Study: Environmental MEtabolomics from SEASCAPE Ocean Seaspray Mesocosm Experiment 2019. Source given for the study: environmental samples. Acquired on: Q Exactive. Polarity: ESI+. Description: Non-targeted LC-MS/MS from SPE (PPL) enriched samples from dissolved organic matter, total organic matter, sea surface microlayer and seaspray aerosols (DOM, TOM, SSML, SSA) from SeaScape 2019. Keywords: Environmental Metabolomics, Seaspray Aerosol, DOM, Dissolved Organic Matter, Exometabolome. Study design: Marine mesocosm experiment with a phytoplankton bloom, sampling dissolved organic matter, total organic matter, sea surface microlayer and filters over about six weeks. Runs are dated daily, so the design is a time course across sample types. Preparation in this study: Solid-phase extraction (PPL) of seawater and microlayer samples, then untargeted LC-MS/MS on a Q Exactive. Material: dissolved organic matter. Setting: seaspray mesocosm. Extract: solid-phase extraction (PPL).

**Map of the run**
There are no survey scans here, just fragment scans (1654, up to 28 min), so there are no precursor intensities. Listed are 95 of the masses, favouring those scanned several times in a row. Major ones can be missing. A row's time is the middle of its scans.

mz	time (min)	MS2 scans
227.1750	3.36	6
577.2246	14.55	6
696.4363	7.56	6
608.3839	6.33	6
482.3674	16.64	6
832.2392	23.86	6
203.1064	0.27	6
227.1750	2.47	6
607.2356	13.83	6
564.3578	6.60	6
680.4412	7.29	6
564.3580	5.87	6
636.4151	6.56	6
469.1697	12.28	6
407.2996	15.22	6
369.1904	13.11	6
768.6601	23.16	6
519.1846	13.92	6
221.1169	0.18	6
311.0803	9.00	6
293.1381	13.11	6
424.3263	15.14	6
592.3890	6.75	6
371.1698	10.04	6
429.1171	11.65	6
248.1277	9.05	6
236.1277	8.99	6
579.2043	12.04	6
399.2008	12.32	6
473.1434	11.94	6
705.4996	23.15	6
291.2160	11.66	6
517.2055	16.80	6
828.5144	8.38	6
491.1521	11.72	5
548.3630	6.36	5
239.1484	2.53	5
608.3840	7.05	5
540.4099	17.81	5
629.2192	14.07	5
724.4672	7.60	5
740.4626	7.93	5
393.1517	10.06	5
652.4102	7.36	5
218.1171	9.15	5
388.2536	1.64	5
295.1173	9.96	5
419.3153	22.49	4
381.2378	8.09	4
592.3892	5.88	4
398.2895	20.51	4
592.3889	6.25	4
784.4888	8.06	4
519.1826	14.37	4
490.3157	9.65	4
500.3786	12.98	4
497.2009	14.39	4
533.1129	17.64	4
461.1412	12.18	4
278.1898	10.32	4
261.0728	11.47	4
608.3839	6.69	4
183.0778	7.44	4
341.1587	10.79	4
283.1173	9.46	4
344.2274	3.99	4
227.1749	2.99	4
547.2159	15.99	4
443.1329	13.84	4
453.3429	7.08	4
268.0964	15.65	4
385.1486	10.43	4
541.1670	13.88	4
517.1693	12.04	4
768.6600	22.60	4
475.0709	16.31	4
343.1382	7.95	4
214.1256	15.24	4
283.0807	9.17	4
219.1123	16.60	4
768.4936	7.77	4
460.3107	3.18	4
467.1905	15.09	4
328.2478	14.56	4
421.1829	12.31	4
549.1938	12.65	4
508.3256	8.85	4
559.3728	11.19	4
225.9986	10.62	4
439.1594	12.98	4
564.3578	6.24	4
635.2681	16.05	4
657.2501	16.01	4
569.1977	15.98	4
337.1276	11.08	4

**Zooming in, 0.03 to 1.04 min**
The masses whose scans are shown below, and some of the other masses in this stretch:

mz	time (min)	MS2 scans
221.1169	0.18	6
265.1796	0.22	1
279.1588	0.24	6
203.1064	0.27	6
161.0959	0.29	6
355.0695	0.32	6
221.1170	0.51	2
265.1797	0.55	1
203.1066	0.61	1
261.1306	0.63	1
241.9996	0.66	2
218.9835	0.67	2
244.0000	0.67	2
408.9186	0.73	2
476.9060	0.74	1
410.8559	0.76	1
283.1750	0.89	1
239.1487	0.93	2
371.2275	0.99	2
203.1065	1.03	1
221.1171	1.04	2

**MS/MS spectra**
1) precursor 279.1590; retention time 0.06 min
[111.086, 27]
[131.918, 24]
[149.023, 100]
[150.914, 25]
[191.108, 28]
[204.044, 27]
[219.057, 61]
C16H23O4+; most likely C16H22O4 as [M+H]+. No structure assigned.

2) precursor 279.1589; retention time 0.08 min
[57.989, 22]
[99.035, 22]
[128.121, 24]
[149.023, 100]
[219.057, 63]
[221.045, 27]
C16H23O4+; most likely C16H22O4 as [M+H]+. No structure assigned.

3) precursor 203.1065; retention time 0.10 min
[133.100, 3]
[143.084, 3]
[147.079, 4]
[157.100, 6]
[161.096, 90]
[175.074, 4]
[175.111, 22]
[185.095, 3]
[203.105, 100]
Composition C13H15O2+; not identified further. This scan alone may not settle the call. Confidence 0.98.
Assigned peaks: 203.105 C13H15O2+ precursor; 175.111 C12H15O+ (CO lost); 161.096 C11H13O+ (C2H2O lost); 147.079 C10H11O+ (C3H4O lost)

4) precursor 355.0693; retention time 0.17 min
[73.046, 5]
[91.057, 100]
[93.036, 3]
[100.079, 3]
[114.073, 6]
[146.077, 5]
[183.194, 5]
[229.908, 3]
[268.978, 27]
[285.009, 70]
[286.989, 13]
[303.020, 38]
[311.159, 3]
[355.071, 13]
Reads as siloxane background ion. Confidence 0.95.

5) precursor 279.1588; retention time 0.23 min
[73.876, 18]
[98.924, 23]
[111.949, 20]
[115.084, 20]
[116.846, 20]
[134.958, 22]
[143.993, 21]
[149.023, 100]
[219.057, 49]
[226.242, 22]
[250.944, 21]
C16H23O4+; most likely C16H22O4 as [M+H]+. No structure assigned.

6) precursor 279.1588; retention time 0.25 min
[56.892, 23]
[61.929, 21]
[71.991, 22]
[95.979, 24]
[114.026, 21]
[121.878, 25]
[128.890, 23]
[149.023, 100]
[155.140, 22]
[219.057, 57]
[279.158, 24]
Best ion formula, uncertain: C16H23O4+.

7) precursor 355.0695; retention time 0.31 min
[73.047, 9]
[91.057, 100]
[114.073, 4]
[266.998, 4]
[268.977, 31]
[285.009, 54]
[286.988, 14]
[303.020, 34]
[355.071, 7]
Reads as siloxane background ion. Confidence 0.95.

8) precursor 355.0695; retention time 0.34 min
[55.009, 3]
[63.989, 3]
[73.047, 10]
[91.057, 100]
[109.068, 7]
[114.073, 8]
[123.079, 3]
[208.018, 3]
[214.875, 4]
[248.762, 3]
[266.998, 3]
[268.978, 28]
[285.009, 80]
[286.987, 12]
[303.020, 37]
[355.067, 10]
Reads as siloxane background ion. Confidence 0.95.

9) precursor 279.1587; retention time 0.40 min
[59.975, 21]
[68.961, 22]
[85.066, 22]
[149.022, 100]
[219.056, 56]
C16H23O4+; most likely C16H22O4 as [M+H]+. No structure assigned. Confidence 0.84. Class: Benzene and substituted derivatives.
Ranked candidates for C16H22O4 [M+H]+: 0.14 Diisobutyl phthalate, CC(C)COC(=O)c1ccccc1C(=O)OCC(C)C; 0.03 Octyl hydrogen phthalate, CCCCCCCCOC(=O)c1ccccc1C(=O)O; 0.83 none of these
Assigned peaks: 149.022 C8H5O3+ (C8H18O lost); 85.066 C5H9O+ (C11H14O3 lost)

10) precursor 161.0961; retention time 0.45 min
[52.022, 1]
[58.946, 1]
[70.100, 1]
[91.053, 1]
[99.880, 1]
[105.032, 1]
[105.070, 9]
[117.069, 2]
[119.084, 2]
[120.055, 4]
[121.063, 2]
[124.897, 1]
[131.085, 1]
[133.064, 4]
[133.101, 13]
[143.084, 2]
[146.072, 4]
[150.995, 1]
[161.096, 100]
Composition C11H13O+; not identified further. This scan alone may not settle the call. Confidence 0.98.
Ranked candidates: 0.04 2,8-dimethyl-3,4-dihydro-2H-chromen-4-ol, Cc1cccc2c1OC(C)CC2O as [M+H-H2O]+; 0.03 2,6-dimethyl-2H-chromene, Cc1ccc2c(c1)C=CC(C)O2 as [M+H]+; 0.03 2,7-dimethyl-2H-chromene, Cc1ccc2c(c1)OC(C)C=C2 as [M+H]+; 0.03 Cc1ccc2c(c1)C(O)C(C)CO2 as [M+H-H2O]+ (in silico); 0.87 none of these
Assigned peaks: 161.096 C11H13O+ precursor; 146.072 C10H10O+•; 133.101 C10H13+ (CO lost); 133.064 C9H9O+ (C2H4 lost); 131.085 C10H11+ (CH2O lost); 119.084 C9H11+ (C2H2O lost); 117.069 C9H9+ (C2H4O lost); 105.070 C8H9+ (C3H4O lost); 105.032 C7H5O+ (C4H8 lost); 91.053 C7H7+ (C4H6O lost)

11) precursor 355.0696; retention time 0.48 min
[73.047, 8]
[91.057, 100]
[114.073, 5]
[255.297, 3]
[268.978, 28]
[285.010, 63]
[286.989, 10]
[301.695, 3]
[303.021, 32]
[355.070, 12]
Reads as siloxane background ion. Confidence 0.95.

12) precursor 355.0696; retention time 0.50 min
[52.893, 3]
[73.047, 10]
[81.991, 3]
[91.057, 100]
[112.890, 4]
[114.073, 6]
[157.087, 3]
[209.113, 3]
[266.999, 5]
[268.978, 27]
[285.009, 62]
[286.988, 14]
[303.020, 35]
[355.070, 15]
Reads as siloxane background ion. Confidence 0.95.

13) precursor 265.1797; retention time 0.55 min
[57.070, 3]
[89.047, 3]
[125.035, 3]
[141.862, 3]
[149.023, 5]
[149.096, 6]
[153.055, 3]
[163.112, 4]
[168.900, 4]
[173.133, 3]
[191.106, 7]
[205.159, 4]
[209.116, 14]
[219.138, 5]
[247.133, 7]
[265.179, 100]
Best ion formula, uncertain: C16H25O3+. Confidence 0.85.
Ranked candidates for C16H24O3 [M+H]+: 0.12 CCC=CCC1C(=O)C=CC1CC(=O)OC(C)CC; 0.06 3-(5-tert-butyl-2-ethoxy-3-methylphenyl)propanoic acid, CCOc1c(C)cc(C(C)(C)C)cc1CCC(=O)O; 0.05 CCC=CCC1C(=O)C=CC1CC(=O)OCCCC; 0.77 none of these
Assigned peaks: 265.179 C16H25O3+ precursor; 219.138 C14H19O2+ (C2H6O lost); 209.116 C12H17O3+ (C4H8 lost); 205.159 C14H21O+ (C2H4O2 lost); 191.106 C12H15O2+ (C4H10O lost); 173.133 C13H17+ (C3H8O3 lost); 163.112 C11H15O+ (C5H10O2 lost); 153.055 C8H9O3+ (C8H16 lost); 149.096 C10H13O+ (C6H12O2 lost); 57.070 C4H9+

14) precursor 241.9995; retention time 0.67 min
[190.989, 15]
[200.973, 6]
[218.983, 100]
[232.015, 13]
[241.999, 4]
Reads as inorganic or metal-containing ion. Confidence 0.80.

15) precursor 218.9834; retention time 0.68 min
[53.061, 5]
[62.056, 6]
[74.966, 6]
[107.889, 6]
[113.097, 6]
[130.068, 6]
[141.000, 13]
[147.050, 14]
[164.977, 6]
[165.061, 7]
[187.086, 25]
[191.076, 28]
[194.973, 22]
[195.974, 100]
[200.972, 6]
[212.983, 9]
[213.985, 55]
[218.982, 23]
Reads as inorganic or metal-containing ion. Confidence 0.80.

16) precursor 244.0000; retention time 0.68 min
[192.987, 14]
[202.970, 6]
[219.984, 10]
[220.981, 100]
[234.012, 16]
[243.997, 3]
Reads as inorganic or metal-containing ion. Confidence 0.80.

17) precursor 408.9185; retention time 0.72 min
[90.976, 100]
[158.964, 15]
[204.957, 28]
Reads as inorganic or metal-containing ion. Confidence 0.80.

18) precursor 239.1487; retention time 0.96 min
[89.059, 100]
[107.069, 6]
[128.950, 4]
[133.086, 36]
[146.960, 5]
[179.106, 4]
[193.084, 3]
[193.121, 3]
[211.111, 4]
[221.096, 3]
[M+H]+ of C10H22O6; a weak lead is pentaethylene glycol, OCCOCCOCCOCCOCCO or something close to it. This scan alone may not settle the call. Confidence 0.54.
Ranked candidates for C10H22O6 [M+H]+: 0.38 pentaethylene glycol, OCCOCCOCCOCCOCCO; 0.03 2-[2-[1-[2-(2-hydroxyethoxy)ethoxy]ethoxy]ethoxy]ethanol, CC(OCCOCCO)OCCOCCO; 0.59 none of these
Assigned peaks: 133.086 C6H13O3+ (C4H10O3 lost); 107.069 C4H11O3+ (C6H12O3 lost); 89.059 C4H9O2+ (C6H14O4 lost)

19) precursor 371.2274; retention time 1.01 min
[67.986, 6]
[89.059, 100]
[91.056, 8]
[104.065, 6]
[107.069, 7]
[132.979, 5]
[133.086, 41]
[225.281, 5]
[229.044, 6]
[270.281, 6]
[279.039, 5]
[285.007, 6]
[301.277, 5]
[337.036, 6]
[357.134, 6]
Likely Octaethylene glycol, OCCOCCOCCOCCOCCOCCOCCOCCO (C16H34O9, [M+H]+). This scan alone may not settle the call. Confidence 0.81.
Ranked candidates for C16H34O9 [M+H]+: 0.81 Octaethylene glycol, OCCOCCOCCOCCOCCOCCOCCOCCO; 0.19 none of these
Assigned peaks: 133.086 C6H13O3+ from *CCOCCOCCO; 107.069 C4H11O3+ from *OCCOCCO; 89.059 C4H9O2+ from *CCOCCO

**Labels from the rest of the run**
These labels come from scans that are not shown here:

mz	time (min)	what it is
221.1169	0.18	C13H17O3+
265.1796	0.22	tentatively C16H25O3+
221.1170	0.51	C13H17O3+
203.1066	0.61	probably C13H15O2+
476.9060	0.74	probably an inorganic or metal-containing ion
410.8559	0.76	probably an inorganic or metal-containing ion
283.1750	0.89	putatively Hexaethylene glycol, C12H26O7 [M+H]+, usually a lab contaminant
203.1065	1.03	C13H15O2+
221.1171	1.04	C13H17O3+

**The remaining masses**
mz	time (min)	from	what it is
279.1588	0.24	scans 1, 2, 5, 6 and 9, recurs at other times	probably C16H22O4 [M+H]+ (perhaps background, or a peak's tail)
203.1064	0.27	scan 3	probably C13H15O2+
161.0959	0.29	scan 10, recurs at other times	probably C11H13O+ (perhaps background, or a peak's tail)
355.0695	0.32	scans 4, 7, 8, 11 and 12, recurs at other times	probably a siloxane background ion (perhaps background, or a peak's tail)
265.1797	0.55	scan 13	tentatively C16H25O3+
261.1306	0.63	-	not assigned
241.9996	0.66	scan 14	probably an inorganic or metal-containing ion
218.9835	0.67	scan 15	probably an inorganic or metal-containing ion
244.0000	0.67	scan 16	probably an inorganic or metal-containing ion
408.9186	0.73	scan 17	probably an inorganic or metal-containing ion
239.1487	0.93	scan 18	tentatively pentaethylene glycol or an isomer, C10H22O6 [M+H]+, usually a lab contaminant
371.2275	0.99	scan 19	likely Octaethylene glycol, C16H34O9 [M+H]+, usually a lab contaminant